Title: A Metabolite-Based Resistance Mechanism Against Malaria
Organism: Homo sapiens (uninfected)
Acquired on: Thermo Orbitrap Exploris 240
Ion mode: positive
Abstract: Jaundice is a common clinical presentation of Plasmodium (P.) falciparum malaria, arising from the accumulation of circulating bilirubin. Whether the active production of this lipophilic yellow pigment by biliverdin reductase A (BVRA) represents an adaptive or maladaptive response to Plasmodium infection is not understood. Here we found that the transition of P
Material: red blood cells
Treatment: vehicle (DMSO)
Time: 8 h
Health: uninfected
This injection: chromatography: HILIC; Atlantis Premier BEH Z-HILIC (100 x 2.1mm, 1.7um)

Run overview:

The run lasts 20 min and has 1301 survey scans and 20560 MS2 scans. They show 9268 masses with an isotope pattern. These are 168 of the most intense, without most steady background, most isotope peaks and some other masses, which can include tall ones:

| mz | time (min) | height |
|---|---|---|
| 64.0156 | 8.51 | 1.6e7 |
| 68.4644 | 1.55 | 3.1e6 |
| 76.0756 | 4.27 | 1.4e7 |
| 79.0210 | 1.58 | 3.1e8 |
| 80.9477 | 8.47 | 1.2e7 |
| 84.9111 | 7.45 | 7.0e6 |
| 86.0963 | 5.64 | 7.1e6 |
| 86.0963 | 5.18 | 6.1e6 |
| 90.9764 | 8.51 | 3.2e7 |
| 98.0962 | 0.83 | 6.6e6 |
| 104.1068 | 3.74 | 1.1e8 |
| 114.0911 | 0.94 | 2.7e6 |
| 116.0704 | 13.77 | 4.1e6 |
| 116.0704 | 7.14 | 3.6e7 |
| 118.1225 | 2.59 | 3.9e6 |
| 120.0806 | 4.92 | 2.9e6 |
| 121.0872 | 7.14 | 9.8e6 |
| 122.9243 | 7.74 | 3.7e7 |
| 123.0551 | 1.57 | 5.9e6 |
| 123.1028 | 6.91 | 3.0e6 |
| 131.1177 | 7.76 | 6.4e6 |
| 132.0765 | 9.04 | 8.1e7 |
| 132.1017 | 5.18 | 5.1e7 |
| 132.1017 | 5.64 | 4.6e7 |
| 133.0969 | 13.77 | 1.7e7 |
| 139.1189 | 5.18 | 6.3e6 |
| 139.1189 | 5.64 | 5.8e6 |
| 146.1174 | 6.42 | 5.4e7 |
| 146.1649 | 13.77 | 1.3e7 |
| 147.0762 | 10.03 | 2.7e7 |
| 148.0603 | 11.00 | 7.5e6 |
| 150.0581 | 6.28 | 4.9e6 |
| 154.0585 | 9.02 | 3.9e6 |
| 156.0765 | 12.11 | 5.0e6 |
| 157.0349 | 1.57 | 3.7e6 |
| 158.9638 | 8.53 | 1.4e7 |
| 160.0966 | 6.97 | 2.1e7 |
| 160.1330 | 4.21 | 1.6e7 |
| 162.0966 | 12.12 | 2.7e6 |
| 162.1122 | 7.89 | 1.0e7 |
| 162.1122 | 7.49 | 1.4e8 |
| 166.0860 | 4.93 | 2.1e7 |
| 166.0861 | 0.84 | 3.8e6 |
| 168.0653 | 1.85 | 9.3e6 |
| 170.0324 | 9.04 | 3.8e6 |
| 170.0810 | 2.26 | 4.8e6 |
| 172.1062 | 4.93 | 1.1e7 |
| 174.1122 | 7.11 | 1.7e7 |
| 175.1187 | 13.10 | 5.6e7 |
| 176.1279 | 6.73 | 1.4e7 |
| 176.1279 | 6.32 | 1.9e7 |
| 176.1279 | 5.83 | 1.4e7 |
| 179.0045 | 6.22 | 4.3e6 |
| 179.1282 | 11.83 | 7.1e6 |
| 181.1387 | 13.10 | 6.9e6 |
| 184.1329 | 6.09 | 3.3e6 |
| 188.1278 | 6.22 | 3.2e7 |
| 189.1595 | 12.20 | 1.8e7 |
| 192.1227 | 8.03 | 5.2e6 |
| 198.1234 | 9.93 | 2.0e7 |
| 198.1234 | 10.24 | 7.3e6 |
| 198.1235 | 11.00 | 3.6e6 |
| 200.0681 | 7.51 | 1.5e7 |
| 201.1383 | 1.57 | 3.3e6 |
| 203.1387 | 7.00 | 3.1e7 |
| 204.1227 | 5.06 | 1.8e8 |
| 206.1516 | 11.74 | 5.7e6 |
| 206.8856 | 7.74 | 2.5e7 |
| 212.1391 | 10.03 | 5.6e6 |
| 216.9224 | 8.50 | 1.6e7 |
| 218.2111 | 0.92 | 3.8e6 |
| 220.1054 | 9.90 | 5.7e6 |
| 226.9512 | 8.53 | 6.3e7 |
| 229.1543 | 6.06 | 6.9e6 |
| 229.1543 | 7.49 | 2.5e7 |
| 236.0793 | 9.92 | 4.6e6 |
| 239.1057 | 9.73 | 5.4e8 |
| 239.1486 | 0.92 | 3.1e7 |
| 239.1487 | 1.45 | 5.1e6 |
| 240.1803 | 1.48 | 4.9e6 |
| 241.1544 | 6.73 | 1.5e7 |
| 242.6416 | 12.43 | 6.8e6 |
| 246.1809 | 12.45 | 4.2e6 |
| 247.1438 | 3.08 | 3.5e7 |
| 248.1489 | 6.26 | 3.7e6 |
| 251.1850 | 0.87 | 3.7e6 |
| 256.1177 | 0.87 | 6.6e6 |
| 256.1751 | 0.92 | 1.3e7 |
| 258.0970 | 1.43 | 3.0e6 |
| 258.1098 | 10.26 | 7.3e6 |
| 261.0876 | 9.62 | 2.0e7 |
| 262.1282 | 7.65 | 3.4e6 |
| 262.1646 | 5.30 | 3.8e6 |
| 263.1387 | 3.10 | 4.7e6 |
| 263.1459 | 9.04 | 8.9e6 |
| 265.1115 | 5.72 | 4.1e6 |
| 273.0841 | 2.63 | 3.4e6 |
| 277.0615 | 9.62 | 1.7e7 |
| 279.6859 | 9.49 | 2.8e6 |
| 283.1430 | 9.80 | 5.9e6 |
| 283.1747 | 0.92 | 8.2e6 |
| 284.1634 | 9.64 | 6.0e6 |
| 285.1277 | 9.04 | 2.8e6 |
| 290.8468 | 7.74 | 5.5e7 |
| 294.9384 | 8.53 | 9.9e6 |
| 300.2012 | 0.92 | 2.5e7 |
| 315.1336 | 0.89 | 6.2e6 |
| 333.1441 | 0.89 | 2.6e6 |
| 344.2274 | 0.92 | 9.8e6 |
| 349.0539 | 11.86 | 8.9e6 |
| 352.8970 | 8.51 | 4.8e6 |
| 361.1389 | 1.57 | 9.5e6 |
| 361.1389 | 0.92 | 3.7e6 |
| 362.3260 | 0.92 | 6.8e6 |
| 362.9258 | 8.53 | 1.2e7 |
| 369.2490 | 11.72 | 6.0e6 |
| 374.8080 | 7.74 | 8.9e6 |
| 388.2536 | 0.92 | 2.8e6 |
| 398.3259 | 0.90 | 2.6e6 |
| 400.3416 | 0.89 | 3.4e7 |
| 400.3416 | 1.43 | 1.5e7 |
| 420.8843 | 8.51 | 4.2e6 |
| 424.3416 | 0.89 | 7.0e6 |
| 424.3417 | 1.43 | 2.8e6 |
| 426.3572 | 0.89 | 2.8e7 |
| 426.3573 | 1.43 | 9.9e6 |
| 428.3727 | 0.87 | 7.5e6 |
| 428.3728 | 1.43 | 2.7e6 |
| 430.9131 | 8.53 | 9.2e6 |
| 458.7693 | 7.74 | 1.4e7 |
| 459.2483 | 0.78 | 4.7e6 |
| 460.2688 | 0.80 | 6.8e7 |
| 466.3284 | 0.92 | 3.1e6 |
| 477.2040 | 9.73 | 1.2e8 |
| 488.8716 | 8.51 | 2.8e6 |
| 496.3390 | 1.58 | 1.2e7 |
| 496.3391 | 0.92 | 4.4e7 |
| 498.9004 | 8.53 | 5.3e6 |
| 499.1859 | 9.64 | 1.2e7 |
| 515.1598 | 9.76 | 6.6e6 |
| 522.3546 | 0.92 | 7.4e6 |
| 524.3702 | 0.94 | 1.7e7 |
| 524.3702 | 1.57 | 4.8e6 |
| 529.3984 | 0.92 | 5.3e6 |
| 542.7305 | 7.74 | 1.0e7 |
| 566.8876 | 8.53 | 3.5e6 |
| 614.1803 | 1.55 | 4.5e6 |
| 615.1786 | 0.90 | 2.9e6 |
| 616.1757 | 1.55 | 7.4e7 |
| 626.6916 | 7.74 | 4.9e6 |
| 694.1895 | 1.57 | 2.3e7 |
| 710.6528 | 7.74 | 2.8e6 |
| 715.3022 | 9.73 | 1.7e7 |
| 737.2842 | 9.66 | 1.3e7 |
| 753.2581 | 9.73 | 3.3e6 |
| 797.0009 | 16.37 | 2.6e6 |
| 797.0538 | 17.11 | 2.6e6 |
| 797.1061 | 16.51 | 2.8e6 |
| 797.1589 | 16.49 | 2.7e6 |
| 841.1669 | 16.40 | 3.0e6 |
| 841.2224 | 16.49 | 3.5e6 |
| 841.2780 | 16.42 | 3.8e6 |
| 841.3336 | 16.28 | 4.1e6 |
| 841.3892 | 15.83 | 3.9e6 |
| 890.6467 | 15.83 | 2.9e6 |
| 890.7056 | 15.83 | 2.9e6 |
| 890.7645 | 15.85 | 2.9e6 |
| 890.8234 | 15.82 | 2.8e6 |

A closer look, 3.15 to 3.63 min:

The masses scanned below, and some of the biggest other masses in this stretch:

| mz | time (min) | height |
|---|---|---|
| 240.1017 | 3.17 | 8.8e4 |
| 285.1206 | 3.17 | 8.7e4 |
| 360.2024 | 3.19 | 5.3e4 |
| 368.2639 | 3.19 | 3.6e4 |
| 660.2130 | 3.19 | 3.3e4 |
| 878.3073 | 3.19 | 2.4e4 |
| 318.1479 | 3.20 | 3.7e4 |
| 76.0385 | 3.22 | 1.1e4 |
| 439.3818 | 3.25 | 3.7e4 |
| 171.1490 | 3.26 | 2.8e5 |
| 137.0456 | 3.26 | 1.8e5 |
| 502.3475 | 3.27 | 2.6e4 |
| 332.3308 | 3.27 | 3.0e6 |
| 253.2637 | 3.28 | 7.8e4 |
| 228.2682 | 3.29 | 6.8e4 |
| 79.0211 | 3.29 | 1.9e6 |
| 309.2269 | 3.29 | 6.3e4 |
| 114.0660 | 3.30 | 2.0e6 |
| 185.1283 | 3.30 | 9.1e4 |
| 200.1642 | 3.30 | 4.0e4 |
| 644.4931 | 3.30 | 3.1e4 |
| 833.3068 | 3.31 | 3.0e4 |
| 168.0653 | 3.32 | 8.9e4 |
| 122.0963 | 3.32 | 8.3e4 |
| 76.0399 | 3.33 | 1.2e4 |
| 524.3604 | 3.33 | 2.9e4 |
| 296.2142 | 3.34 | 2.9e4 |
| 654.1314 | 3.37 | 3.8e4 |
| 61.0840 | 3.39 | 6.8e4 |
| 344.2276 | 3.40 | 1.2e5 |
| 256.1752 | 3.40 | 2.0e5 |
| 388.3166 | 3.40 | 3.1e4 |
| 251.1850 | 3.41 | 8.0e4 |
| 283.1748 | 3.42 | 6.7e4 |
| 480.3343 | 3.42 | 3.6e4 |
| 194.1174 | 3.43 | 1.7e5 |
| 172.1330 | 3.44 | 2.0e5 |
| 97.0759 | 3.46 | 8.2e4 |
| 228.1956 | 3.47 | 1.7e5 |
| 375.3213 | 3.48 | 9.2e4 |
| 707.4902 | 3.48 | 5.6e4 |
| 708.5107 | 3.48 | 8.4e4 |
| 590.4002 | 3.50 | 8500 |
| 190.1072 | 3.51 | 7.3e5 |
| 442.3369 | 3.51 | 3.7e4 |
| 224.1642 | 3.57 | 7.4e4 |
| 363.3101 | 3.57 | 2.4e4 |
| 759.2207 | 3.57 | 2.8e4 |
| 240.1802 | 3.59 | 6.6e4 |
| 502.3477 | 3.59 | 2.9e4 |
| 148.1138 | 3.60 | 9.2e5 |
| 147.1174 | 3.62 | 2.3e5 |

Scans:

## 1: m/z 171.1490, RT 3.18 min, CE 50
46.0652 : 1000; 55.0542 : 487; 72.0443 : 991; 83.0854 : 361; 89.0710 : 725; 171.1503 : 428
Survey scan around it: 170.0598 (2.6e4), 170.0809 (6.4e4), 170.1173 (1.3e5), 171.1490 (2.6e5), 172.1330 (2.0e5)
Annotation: 3-Cyclohexyl-1,1-dimethylurea, CN(C)C(=O)NC1CCCCC1; C9H18N2O, [M+H]+. No standard was run. Estimated probability 0.92. Class: Organic carbonic acids and derivatives.
Ranked candidates for C9H18N2O [M+H]+: 3-Cyclohexyl-1,1-dimethylurea, CN(C)C(=O)NC1CCCCC1: 0.92; not listed: 0.08
Peak formulas, by exact mass: 171.1503: C9H19N2O+ precursor; 89.0710: C3H9N2O+ (loss of C6H10); 83.0854: C6H11+ (*C1CCCCC1); 72.0443: C3H6NO+ (loss of C6H13N); 55.0542: C4H7+; 46.0652: C2H8N+

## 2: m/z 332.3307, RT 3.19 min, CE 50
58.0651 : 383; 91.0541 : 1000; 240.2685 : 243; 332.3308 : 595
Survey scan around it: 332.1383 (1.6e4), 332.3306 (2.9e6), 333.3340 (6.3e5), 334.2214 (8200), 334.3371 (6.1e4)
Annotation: Benzyl-dimethyl-tetradecylammonium, CCCCCCCCCCCCCC[N+](C)(C)Cc1ccccc1 or a close isomer (C23H42N, [M]+). Estimated probability 0.97. Class: Benzene and substituted derivatives.
Peak formulas, by exact mass: 332.3308: C23H42N+ precursor; 240.2685: C16H34N+ (loss of C7H8); 91.0541: C7H7+; 58.0651: C3H8N+

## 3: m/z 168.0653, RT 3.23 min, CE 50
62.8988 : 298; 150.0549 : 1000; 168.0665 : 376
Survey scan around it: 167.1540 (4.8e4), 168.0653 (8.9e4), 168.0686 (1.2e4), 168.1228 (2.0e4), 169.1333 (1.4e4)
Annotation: Likely formula C8H9NO3 ([M+H]+, ion C8H10NO3+). Estimated probability 0.96.
Ranked candidates for C8H9NO3 [M+H]+: Pyridoxal, Cc1ncc(CO)c(C=O)c1O: 0.07; 2-Amino-3-methoxybenzoic acid, COc1cccc(C(=O)O)c1N: 0.04; 4-Methyl-3-hydroxyanthranilic acid, Cc1ccc(C(=O)O)c(N)c1O: 0.04; not listed: 0.85
Peak formulas, by exact mass: 168.0665: C8H10NO3+ precursor; 150.0549: C8H8NO2+ (loss of H2O)

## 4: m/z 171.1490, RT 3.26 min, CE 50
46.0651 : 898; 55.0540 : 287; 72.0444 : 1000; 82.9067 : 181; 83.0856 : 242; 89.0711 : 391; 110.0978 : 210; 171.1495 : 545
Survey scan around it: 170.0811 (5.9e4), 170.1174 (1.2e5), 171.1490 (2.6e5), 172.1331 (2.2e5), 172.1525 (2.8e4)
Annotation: 3-Cyclohexyl-1,1-dimethylurea, CN(C)C(=O)NC1CCCCC1; C9H18N2O, [M+H]+. No standard was run. Estimated probability 0.92. Class: Organic carbonic acids and derivatives.
Ranked candidates for C9H18N2O [M+H]+: 3-Cyclohexyl-1,1-dimethylurea, CN(C)C(=O)NC1CCCCC1: 0.92; not listed: 0.08
Peak formulas, by exact mass: 171.1495: C9H19N2O+ precursor; 89.0711: C3H9N2O+ (loss of C6H10); 83.0856: C6H11+ (*C1CCCCC1); 72.0444: C3H6NO+ (loss of C6H13N); 55.0540: C4H7+; 46.0651: C2H8N+

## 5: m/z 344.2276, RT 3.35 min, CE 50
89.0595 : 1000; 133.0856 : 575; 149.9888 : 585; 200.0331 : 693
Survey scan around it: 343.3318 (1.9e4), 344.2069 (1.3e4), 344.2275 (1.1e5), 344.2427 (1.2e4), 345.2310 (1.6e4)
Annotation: heptaethylene glycol, OCCOCCOCCOCCOCCOCCOCCO; C14H30O8, [M+NH4]+. No standard was run. Estimated probability 0.96.
Ranked candidates for C14H30O8 [M+NH4]+: heptaethylene glycol, OCCOCCOCCOCCOCCOCCOCCO: 0.96; not listed: 0.04
Peak formulas, by exact mass: 133.0856: C6H13O3+ (*CCOCCOCCO); 89.0595: C4H9O2+ (*CCOCCO)

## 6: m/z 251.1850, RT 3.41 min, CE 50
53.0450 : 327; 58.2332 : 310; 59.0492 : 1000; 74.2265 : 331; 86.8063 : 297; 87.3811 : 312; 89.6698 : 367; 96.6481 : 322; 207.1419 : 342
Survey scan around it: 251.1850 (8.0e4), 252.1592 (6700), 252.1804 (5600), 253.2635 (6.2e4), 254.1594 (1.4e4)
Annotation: Ion formula probably C12H27O5+. Much of the strong signal is not assigned to this ion.

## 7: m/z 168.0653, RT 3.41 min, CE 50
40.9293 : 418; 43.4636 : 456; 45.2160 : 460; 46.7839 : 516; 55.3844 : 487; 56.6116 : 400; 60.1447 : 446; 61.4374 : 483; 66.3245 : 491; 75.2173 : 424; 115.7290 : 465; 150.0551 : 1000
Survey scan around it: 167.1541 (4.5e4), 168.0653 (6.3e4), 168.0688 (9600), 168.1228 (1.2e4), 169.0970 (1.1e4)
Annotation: Composition C8H10NO3+; not identified further. This scan alone may not settle the call. Much of the strong signal is not assigned to this ion.

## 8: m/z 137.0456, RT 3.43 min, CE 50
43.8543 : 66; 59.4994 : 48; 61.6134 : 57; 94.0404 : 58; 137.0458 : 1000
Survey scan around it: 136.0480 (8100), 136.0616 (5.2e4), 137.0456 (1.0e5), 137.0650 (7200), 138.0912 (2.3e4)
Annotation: Composition C5H5N4O+; not identified further. This scan alone may not settle the call.

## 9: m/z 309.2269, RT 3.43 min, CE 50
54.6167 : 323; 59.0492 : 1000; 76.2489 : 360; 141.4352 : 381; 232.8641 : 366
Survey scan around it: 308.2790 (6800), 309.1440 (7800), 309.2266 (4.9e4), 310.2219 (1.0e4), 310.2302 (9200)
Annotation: Composition C15H33O6+; not identified further. This scan alone may not settle the call. Much of the strong signal is not assigned to this ion.

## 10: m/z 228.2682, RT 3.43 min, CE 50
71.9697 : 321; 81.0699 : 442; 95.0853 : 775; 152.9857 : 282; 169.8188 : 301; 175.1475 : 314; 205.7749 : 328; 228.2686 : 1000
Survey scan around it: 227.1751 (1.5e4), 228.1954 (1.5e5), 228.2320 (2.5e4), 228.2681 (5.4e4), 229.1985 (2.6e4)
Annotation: Ion formula probably C15H34N+. The spectrum may be mixed.

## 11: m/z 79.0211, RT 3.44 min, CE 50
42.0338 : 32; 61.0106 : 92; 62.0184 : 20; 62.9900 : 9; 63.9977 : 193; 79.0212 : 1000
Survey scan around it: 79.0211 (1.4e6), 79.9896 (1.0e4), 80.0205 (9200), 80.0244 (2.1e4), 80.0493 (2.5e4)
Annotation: [M+H]+ of C2H6OS, probably Dimethyl sulfoxide, C[S+](C)[O-]. Estimated probability 0.89.
Ranked candidates for C2H6OS [M+H]+: Dimethyl sulfoxide, C[S+](C)[O-]: 0.89; not listed: 0.11
Peak formulas, by exact mass: 79.0212: C2H7OS+ precursor; 62.9900: CH3OS+ (loss of CH4); 61.0106: C2H5S+ (loss of H2O)

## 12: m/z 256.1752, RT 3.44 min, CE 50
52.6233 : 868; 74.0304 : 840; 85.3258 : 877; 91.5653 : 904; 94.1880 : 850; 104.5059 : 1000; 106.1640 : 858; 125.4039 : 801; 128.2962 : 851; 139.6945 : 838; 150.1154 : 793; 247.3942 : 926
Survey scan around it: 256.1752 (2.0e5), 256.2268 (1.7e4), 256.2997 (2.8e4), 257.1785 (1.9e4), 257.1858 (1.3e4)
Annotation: Ion formula probably C10H26NO6+. Another ion of the same compound would help confirm this. Much of the strong signal is not assigned to this ion.

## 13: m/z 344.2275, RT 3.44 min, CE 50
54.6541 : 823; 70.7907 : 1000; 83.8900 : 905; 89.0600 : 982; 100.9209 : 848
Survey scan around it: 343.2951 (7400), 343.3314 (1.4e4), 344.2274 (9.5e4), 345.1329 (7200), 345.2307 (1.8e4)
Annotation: Ion formula probably C14H34NO8+. Much of the strong signal is not assigned to this ion.

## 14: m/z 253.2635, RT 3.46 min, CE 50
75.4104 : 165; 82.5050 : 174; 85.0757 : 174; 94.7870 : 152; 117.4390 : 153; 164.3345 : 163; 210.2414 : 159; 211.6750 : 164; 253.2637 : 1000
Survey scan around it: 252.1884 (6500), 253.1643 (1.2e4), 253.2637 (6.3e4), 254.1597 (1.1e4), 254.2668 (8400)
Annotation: Ion formula probably C16H33N2+. This scan alone may not settle the call.

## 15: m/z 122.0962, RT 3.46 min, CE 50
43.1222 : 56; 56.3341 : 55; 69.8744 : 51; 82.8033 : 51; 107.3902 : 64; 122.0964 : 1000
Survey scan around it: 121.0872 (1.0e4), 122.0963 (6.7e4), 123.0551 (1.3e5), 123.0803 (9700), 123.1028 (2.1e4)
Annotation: Ion formula probably C8H12N+. This scan alone may not settle the call.

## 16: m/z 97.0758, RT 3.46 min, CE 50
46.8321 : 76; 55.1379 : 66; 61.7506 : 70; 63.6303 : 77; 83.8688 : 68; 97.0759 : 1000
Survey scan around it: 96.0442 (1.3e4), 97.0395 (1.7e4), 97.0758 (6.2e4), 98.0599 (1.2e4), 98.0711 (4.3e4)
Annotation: Composition C5H9N2+; not identified further. This scan alone may not settle the call.

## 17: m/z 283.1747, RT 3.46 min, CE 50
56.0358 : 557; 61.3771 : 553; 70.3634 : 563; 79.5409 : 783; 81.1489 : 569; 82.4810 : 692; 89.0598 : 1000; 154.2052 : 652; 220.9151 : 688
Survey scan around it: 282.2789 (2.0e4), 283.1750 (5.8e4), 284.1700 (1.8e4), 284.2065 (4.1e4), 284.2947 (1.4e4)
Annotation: Ion formula probably C12H27O7+. Much of the strong signal is not assigned to this ion.

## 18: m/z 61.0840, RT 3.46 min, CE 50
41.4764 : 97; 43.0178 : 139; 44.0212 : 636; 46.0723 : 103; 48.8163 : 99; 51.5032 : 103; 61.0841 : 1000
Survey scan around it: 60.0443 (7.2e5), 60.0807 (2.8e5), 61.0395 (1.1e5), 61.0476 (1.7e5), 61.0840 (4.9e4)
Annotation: Ion formula probably C3H10N+. What was isolated is the M+1 isotope of that ion. The spectrum may be mixed.

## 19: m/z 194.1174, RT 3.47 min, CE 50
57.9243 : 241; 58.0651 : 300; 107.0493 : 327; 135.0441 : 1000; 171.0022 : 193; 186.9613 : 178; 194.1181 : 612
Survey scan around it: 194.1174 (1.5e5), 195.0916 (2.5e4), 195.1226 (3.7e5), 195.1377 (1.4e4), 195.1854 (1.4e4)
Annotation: Precursor loses C3H9N to 135.0441. Fragments with one fitting formula: 107.0493 C7H7O+, 58.0651 C3H8N+. No confident formula. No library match.

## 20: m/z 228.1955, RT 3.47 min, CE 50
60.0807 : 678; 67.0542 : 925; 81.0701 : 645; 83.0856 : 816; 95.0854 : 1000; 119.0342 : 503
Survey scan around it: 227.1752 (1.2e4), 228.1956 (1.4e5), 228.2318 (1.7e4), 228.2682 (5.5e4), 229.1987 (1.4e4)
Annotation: Composition C13H26NO2+; not identified further. Estimated probability 1.00.
Peak formulas, by exact mass: 95.0854: C7H11+; 83.0856: C6H11+; 81.0701: C6H9+; 67.0542: C5H7+; 60.0807: C3H10N+

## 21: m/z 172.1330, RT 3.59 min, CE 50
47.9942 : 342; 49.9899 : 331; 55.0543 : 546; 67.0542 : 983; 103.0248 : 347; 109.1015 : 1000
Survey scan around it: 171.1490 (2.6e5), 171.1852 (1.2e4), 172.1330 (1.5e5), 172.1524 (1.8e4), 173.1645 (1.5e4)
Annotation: Composition C9H18NO2+; not identified further. Estimated probability 1.00.
Peak formulas, by exact mass: 109.1015: C8H13+ (loss of CH5NO2); 67.0542: C5H7+; 55.0543: C4H7+

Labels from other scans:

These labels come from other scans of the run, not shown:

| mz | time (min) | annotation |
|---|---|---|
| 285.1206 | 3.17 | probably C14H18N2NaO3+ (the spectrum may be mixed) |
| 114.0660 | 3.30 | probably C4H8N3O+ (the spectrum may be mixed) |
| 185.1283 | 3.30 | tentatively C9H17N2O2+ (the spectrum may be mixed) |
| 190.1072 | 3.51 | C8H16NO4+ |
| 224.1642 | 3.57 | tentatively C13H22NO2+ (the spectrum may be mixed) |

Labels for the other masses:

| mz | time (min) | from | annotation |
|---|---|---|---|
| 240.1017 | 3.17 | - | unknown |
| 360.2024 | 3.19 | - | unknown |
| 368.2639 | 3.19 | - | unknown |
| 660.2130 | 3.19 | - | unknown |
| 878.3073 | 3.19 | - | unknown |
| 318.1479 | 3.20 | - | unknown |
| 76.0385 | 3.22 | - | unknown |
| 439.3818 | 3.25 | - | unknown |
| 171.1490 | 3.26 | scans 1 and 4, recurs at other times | 3-Cyclohexyl-1,1-dimethylurea, C9H18N2O [M+H]+ (perhaps background, or a peak's tail) |
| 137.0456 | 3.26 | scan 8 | probably C5H5N4O+ |
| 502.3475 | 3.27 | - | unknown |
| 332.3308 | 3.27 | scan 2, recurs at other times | Benzyl-dimethyl-tetradecylammonium or an isomer, C23H42N [M]+, usually a lab contaminant (perhaps background, or a peak's tail) |
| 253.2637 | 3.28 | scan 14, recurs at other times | tentatively C16H33N2+ (perhaps background, or a peak's tail) |
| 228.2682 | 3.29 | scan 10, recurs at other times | tentatively C15H34N+ (the spectrum may be mixed) (perhaps background, or a peak's tail) |
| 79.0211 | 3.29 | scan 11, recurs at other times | likely Dimethyl sulfoxide, C2H6OS [M+H]+, usually a lab contaminant (perhaps background, or a peak's tail) |
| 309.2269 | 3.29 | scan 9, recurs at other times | probably C15H33O6+ (the spectrum may be mixed) (perhaps background, or a peak's tail) |
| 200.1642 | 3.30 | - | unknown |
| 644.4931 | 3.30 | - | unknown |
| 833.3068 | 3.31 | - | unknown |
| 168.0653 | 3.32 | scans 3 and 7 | probably C8H9NO3 [M+H]+ |
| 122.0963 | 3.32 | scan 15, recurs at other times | tentatively C8H12N+ (perhaps background, or a peak's tail) |
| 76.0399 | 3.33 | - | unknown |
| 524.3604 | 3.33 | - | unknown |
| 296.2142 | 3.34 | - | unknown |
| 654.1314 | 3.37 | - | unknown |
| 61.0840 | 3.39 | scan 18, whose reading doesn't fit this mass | unknown |
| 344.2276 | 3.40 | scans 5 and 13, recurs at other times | heptaethylene glycol, C14H30O8 [M+NH4]+, usually a lab contaminant (perhaps background, or a peak's tail) |
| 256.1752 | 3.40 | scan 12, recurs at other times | tentatively C10H26NO6+ (the spectrum may be mixed) (perhaps background, or a peak's tail) |
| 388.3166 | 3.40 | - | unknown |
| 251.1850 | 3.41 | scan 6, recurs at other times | tentatively C12H27O5+ (the spectrum may be mixed) (perhaps background, or a peak's tail) |
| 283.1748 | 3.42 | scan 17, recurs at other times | tentatively C12H27O7+ (the spectrum may be mixed) (perhaps background, or a peak's tail) |
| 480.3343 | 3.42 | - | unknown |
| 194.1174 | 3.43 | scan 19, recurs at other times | unknown (perhaps background, or a peak's tail) |
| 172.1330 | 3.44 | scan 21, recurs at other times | C9H18NO2+ (perhaps background, or a peak's tail) |
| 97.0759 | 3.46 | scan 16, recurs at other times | probably C5H9N2+ (perhaps background, or a peak's tail) |
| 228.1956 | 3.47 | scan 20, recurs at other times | C13H26NO2+ (perhaps background, or a peak's tail) |
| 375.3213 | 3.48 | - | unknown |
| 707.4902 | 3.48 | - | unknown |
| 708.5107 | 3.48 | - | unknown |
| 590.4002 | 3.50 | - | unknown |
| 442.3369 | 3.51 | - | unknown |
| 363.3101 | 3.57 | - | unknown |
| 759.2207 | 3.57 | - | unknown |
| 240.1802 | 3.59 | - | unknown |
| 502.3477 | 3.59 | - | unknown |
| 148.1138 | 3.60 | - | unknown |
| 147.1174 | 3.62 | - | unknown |